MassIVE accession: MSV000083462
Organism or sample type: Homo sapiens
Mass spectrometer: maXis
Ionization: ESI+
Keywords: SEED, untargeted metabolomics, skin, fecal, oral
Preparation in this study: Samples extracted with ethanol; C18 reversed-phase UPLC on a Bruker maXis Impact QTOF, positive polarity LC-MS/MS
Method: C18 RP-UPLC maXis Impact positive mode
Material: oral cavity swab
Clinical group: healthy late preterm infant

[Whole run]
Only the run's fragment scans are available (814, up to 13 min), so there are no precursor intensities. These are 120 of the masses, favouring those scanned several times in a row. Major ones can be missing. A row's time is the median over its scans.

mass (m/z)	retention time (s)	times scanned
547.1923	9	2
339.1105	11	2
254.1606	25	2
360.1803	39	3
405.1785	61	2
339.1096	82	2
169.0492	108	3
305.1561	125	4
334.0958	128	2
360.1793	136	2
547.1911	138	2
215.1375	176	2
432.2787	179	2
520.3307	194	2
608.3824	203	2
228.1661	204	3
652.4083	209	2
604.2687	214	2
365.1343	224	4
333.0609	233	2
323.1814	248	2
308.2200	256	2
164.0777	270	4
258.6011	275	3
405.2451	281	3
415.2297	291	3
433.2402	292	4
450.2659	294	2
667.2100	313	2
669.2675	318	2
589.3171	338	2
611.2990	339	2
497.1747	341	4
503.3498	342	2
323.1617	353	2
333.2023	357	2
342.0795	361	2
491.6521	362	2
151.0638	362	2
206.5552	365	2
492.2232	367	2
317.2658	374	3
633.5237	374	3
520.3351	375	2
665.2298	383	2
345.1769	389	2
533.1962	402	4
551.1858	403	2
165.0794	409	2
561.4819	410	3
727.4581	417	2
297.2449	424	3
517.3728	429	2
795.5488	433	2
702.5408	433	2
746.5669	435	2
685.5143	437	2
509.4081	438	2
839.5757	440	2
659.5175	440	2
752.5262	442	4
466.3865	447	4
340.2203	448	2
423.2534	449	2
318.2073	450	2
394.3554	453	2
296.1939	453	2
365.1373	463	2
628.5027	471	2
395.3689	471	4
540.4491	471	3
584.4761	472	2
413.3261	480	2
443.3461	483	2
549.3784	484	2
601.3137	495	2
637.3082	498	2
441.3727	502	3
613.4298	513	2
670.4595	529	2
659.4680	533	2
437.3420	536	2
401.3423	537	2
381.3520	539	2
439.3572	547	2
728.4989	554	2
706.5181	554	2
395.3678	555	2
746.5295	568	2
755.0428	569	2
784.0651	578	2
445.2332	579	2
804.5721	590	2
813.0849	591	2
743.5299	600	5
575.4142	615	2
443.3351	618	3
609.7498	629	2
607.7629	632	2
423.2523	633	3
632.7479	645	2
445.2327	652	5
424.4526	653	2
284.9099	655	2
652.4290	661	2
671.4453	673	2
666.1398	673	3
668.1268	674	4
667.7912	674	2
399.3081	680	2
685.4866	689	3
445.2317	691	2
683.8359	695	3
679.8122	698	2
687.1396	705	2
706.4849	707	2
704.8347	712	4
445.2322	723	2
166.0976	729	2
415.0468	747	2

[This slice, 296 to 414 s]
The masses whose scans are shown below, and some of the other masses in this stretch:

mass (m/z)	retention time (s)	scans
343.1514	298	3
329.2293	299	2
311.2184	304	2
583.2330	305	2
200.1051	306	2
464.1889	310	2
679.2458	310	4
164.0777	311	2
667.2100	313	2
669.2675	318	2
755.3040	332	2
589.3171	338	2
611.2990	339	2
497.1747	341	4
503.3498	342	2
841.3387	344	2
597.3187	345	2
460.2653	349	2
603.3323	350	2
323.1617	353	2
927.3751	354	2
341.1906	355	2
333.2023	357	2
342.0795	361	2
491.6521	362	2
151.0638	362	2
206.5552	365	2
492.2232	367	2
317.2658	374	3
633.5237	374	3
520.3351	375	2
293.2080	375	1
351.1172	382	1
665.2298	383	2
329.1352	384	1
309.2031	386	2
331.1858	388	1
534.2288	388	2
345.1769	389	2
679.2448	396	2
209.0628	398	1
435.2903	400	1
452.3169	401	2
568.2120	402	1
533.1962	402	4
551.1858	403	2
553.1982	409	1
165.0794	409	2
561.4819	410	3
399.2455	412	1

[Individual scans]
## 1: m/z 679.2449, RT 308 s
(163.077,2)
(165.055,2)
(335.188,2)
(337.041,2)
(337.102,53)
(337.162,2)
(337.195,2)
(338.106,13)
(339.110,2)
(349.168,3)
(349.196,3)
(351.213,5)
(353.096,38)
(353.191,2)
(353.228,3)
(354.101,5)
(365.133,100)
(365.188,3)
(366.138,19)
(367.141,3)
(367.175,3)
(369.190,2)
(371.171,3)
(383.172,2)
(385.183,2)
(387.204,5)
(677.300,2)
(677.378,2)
Tentative formulas, best first: C29H43O18+, score 0.49. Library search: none.

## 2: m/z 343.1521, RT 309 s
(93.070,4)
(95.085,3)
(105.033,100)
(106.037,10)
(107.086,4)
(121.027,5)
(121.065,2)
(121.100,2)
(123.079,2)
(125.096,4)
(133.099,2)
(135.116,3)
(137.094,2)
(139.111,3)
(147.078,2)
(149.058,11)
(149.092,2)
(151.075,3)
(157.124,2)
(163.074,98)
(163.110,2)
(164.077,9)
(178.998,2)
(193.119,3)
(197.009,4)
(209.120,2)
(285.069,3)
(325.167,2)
[M+H]+ of C20H22O5; best candidate, uncertain: Di(propylene glycol) dibenzoate, CC(COCC(C)OC(=O)c1ccccc1)OC(=O)c1ccccc1. (p = 0.58). Likely class: Benzene and substituted derivatives.
Possible structures for C20H22O5 [M+H]+ (probability): Di(propylene glycol) dibenzoate, CC(COCC(C)OC(=O)c1ccccc1)OC(=O)c1ccccc1, p=0.58; 2-(2-benzoyloxypropoxy)propyl benzoate, CC(COC(=O)c1ccccc1)OCC(C)OC(=O)c1ccccc1, p=0.11; 3-(3-benzoyloxypropoxy)propyl benzoate, O=C(OCCCOCCCOC(=O)c1ccccc1)c1ccccc1, p=0.10; 2-(1-benzoyloxypropan-2-yloxy)propyl benzoate, CC(COC(=O)c1ccccc1)OC(C)COC(=O)c1ccccc1, p=0.09; other, p=0.12
Peaks: 93.070: C7H9+; 105.033: C7H5O+; 107.086: C8H11+; 121.027: C7H5O2+; 125.096: C8H13O+; 149.058: C9H9O2+ (C11H14O3 lost); 163.074: C10H11O2+ (C10H12O3 lost)

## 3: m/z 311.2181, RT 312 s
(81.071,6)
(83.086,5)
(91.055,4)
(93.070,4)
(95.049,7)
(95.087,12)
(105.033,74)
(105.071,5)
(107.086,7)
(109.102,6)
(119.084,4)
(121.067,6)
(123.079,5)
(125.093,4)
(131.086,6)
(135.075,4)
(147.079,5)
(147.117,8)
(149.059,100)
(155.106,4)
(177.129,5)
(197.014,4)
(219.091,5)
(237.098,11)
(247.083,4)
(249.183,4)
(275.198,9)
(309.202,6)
Ion formula C18H31O4+; adduct and structure open. This scan alone may not settle the call. (p = 0.96).
Peaks: 81.071: C6H9+; 83.086: C6H11+; 95.049: C6H7O+; 95.087: C7H11+; 105.033: C7H5O+; 105.071: C8H9+; 107.086: C8H11+; 109.102: C8H13+; 123.079: C8H11O+ (C10H20O3 lost); 131.086: C10H11+; 147.079: C10H11O+; 147.117: C11H15+ (C7H16O4 lost); 149.059: C9H9O2+; 177.129: C12H17O+ (C6H14O3 lost); 249.183: C16H25O2+ (C2H6O2 lost); 275.198: C18H27O2+ (2 H2O lost)

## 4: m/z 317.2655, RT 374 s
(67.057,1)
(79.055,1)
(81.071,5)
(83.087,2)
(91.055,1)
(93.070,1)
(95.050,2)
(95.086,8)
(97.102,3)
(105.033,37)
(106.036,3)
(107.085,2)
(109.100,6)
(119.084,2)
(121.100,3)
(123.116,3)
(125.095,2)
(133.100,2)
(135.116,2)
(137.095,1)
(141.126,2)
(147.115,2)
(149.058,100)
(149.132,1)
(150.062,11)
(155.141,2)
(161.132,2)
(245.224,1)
Ion formula C18H37O4+; adduct and structure open. This scan alone may not settle the call.

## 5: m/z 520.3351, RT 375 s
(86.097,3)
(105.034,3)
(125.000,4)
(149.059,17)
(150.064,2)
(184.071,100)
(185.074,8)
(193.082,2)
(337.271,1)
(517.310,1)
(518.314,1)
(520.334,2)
C26H51NO7P+; most likely C26H50NO7P as [M+H]+. No structure assigned. This scan alone may not settle the call. (p = 0.89).
Peaks: 125.000: C2H6O4P+; 149.059: C9H9O2+; 184.071: C5H15NO4P+; 520.334: C26H51NO7P+ (precursor)

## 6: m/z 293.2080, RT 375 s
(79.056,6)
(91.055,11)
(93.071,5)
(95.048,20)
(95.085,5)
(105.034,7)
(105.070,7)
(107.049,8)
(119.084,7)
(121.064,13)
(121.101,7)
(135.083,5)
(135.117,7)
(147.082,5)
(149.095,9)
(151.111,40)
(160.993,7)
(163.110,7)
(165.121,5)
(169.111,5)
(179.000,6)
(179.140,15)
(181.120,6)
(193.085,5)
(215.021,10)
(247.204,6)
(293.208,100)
Ion formula C18H29O3+; adduct and structure open. This scan alone may not settle the call. (p = 0.91).
Peaks: 79.056: C6H7+; 91.055: C7H7+; 93.071: C7H9+; 95.048: C6H7O+ (C12H22O2 lost); 95.085: C7H11+ (C11H18O3 lost); 105.034: C7H5O+ (C11H24O2 lost); 105.070: C8H9+ (C10H20O3 lost); 107.049: C7H7O+ (C11H22O2 lost); 119.084: C9H11+ (C9H18O3 lost); 121.064: C8H9O+ (C10H20O2 lost); 121.101: C9H13+ (C9H16O3 lost); 135.117: C10H15+ (C8H14O3 lost); 149.095: C10H13O+ (C8H16O2 lost); 151.111: C10H15O+ (C8H14O2 lost); 163.110: C11H15O+ (C7H14O2 lost); 193.085: C11H13O3+ (C7H16 lost); 247.204: C17H27O+ (CH2O2 lost); 293.208: C18H29O3+ (precursor)

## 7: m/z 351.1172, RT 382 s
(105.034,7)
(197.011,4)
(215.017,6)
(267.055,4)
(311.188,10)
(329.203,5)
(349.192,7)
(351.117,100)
Ion formula C19H20NaO5+; adduct and structure open. Another ion of the same compound would help confirm this.

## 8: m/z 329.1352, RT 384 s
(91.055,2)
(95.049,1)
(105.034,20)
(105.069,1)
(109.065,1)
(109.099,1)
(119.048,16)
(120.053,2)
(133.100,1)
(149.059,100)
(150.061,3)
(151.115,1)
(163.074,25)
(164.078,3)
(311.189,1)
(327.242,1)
C19H21O5+; most likely C19H20O5 as [M+H]+. No structure assigned. This scan alone may not settle the call. (p = 0.78).
Possible structures for C19H20O5 [M+H]+ (probability): 2-(2-benzoyloxyethoxy)ethyl 4-methylbenzoate, Cc1ccc(C(=O)OCCOCCOC(=O)c2ccccc2)cc1, p=0.43; other, p=0.57
Peaks: 105.034: C7H5O+; 119.048: C8H7O+; 149.059: C9H9O2+ (C10H12O3 lost); 163.074: C10H11O2+ (C9H10O3 lost)

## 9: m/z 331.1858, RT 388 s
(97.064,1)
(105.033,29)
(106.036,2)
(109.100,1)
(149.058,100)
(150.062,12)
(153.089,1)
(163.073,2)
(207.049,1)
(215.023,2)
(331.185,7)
[M+Na]+ of C18H28O4; best candidate, uncertain: 2-(2-heptoxyethoxy)ethyl benzoate, CCCCCCCOCCOCCOC(=O)c1ccccc1. (p = 0.58).
Possible structures for C18H28O4 [M+Na]+ (probability): 2-(2-heptoxyethoxy)ethyl benzoate, CCCCCCCOCCOCCOC(=O)c1ccccc1, p=0.58; other, p=0.42
Peaks: 105.033: C7H5O+; 331.185: C18H28NaO4+ (precursor)

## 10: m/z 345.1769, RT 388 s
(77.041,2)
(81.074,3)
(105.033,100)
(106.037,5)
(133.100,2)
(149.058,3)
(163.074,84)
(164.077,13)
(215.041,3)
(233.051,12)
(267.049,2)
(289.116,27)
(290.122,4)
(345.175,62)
Tentative composition C15H31NaO5P+. (p = 0.74). Likely class: Organic phosphonic acids and derivatives. This scan alone may not settle the call.
Possible structures for C15H31O5P [M+Na]+ (probability): butyl 3-dibutoxyphosphorylpropanoate, CCCCOC(=O)CCP(=O)(OCCCC)OCCCC, p=0.29; butyl 2-dibutoxyphosphorylpropanoate, CCCCOC(=O)C(C)P(=O)(OCCCC)OCCCC, p=0.04; other, p=0.67
Peaks: 105.033: C7H5O+; 289.116: C11H23NaO5P+ (C4H8 lost); 345.175: C15H31NaO5P+ (precursor)

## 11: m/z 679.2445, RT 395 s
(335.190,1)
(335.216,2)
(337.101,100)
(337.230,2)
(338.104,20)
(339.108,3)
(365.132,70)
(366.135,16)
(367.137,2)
Tentative composition C38H40NaO10+. Another ion of the same compound would help confirm this. (p = 0.58)

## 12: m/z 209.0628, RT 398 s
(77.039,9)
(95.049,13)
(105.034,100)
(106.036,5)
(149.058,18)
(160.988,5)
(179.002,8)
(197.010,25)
The ion at 105.034 would be the monomer if this is a proton-bound dimer. Tentative formulas, best first: C11H13O2S+, score 0.62. If C11H13O2S+: assigned ions: 149.058 C9H9O2+, 105.034 C7H5O+, 95.049 C6H7O+, 77.039 C6H5+. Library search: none.

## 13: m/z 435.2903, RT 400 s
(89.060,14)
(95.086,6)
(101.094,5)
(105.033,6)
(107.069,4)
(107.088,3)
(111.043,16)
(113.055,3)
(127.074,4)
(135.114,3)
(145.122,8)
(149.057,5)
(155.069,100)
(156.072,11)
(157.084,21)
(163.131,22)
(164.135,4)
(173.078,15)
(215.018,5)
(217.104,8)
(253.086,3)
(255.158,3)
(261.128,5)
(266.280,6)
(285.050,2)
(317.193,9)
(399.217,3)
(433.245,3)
Tentative composition C22H43O8+. Another ion of the same compound would help confirm this. (p = 0.85).
Peaks: 89.060: C4H9O2+; 95.086: C7H11+; 101.094: C6H13O+; 105.033: C7H5O+; 111.043: C6H7O2+; 127.074: C7H11O2+; 145.122: C8H17O2+; 155.069: C8H11O3+; 317.193: C16H29O6+ (C6H14O2 lost)

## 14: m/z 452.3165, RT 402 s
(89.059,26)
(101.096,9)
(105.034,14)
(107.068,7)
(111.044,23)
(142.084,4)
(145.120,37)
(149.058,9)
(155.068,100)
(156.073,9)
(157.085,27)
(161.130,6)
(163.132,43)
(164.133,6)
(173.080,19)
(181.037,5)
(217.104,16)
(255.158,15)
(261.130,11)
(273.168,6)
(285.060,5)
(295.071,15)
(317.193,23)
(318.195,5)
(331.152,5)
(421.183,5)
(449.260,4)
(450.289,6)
[M+NH4]+ of C22H42O8; best candidate, uncertain: Bis[2-(2-butoxyethoxy)ethyl] hexandioate, CCCCOCCOCCOC(=O)CCCCC(=O)OCCOCCOCCCC. (p = 0.66).
Possible structures for C22H42O8 [M+NH4]+ (probability): Bis[2-(2-butoxyethoxy)ethyl] hexandioate, CCCCOCCOCCOC(=O)CCCCC(=O)OCCOCCOCCCC, p=0.66; bis[2-[2-(2-methylpropoxy)ethoxy]ethyl] hexanedioate, CC(C)COCCOCCOC(=O)CCCCC(=O)OCCOCCOCC(C)C, p=0.05; other, p=0.29
Peaks: 89.059: C4H9O2+; 101.096: C6H13O+; 105.034: C7H5O+; 111.044: C6H7O2+; 149.058: C9H9O2+; 155.068: C8H11O3+; 157.085: C8H13O3+; 161.130: C12H17+; 163.132: C8H19O3+; 173.080: C8H13O4+; 217.104: C10H17O5+

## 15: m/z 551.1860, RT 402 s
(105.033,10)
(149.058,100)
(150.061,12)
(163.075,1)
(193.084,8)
Ion formula C30H31O10+; adduct and structure open. This scan alone may not settle the call. (p = 0.91).
Peaks: 105.033: C7H5O+; 149.058: C9H9O2+; 193.084: C11H13O3+

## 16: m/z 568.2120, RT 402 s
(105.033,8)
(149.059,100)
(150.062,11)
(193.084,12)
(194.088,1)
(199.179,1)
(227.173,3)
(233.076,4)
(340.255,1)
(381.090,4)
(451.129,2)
C30H34NO10+; most likely C30H30O10 as [M+NH4]+. No structure assigned. This scan alone may not settle the call. (p = 0.80).
Possible structures for C30H30O10 [M+NH4]+ (probability): O=C(OCCOCCOC(=O)c1ccccc1C(=O)OCCOCCOC(=O)c1ccccc1)c1ccccc1 (in silico), p=0.14; other, p=0.86
Peaks: 105.033: C7H5O+; 149.059: C9H9O2+; 193.084: C11H13O3+

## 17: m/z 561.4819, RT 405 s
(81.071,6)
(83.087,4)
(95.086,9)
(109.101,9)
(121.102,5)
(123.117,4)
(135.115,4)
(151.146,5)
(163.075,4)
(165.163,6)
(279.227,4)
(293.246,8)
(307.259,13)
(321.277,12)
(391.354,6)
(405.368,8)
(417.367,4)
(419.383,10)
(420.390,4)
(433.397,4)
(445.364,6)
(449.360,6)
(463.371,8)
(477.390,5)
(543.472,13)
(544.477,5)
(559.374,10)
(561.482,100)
Tentative composition C36H65O4+. This scan alone may not settle the call. (p = 0.71).
Peaks: 81.071: C6H9+; 83.087: C6H11+; 95.086: C7H11+; 109.101: C8H13+; 121.102: C9H13+; 123.117: C9H15+; 135.115: C10H15+; 163.075: C10H11O2+; 165.163: C12H21+; 293.246: C19H33O2+; 307.259: C20H35O2+; 321.277: C21H37O2+; 391.354: C26H47O2+ (C10H18O2 lost); 405.368: C27H49O2+ (C9H16O2 lost); 419.383: C28H51O2+ (C8H14O2 lost); 445.364: C29H49O3+ (C7H16O lost); 449.360: C28H49O4+ (C8H16 lost); 477.390: C30H53O4+ (C6H12 lost); 543.472: C36H63O3+ (H2O lost); 561.482: C36H65O4+ (precursor)

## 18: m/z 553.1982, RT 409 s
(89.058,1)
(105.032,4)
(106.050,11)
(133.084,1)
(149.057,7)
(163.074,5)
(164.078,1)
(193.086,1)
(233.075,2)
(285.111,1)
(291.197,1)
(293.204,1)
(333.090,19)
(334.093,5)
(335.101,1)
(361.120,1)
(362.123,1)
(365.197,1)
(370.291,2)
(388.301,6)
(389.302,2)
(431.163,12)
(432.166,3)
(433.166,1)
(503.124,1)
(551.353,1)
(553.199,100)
Tentative composition C28H34NaO10+. This scan alone may not settle the call.

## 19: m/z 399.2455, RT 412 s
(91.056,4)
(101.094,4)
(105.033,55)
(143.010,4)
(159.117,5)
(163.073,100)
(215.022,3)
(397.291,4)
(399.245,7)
No confident formula. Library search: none.

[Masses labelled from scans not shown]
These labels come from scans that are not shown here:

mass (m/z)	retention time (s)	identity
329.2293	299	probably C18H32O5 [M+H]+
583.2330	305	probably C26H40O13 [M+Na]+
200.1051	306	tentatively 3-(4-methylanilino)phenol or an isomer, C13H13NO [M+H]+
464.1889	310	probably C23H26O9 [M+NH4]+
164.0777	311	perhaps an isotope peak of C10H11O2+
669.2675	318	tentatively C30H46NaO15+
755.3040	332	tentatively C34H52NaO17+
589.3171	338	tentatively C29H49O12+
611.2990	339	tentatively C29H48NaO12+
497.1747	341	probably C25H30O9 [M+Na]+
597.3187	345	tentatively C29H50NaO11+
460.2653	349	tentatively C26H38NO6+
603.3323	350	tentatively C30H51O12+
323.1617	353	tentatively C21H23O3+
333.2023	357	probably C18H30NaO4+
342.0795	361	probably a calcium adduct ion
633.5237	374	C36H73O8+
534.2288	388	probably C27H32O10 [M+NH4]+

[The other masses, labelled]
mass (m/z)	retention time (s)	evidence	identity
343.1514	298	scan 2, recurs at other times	tentatively Di(propylene glycol) dibenzoate, C20H22O5 [M+H]+, usually a lab contaminant (perhaps background, or a peak's tail)
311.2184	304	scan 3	probably C18H31O4+
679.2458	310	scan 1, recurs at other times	unknown (perhaps background, or a peak's tail)
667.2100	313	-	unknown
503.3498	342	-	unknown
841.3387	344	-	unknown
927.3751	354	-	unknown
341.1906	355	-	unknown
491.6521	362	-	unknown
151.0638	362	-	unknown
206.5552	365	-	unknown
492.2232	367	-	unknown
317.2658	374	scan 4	probably C18H37O4+
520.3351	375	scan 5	probably C26H50NO7P [M+H]+
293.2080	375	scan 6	probably C18H29O3+
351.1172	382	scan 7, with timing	probably [M+Na]+ of the molecule that gives 329.1352 (C19H20O5)
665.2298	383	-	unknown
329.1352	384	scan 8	probably C19H20O5 [M+H]+
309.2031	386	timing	probably [M+H]+ of the molecule that gives 331.1858 (tentatively 2-(2-heptoxyethoxy)ethyl benzoate), usually a lab contaminant
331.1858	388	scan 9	tentatively 2-(2-heptoxyethoxy)ethyl benzoate, C18H28O4 [M+Na]+, usually a lab contaminant
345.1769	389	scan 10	tentatively C15H31NaO5P+
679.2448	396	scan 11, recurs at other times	tentatively C38H40NaO10+ (perhaps background, or a peak's tail)
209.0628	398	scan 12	unknown
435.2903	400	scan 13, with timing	probably [M+H]+ of the molecule that gives 452.3169 (tentatively Bis[2-(2-butoxyethoxy)ethyl] hexandioate), usually a lab contaminant
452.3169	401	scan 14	tentatively Bis[2-(2-butoxyethoxy)ethyl] hexandioate, C22H42O8 [M+NH4]+, usually a lab contaminant
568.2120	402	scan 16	probably C30H30O10 [M+NH4]+
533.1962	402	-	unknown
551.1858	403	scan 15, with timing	probably [M+H]+ of the molecule that gives 568.2120 (C30H30O10)
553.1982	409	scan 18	tentatively C28H34NaO10+
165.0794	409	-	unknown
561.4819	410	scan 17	tentatively C36H65O4+
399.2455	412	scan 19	unknown

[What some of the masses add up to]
- At 384 s, 2 masses probably come from one molecule, C19H20O5: 329.1352 [M+H]+ and 351.1172 [M+Na]+.
- At 388 s, 2 masses probably come from one molecule, tentatively 2-(2-heptoxyethoxy)ethyl benzoate (C18H28O4), usually a lab contaminant: 331.1858 [M+Na]+ and 309.2031 [M+H]+.
- At 401 s, 2 masses probably come from one molecule, tentatively Bis[2-(2-butoxyethoxy)ethyl] hexandioate (C22H42O8), usually a lab contaminant: 452.3169 [M+NH4]+ and 435.2903 [M+H]+.
- At 402 s, 2 masses probably come from one molecule, C30H30O10: 568.2120 [M+NH4]+ and 551.1858 [M+H]+.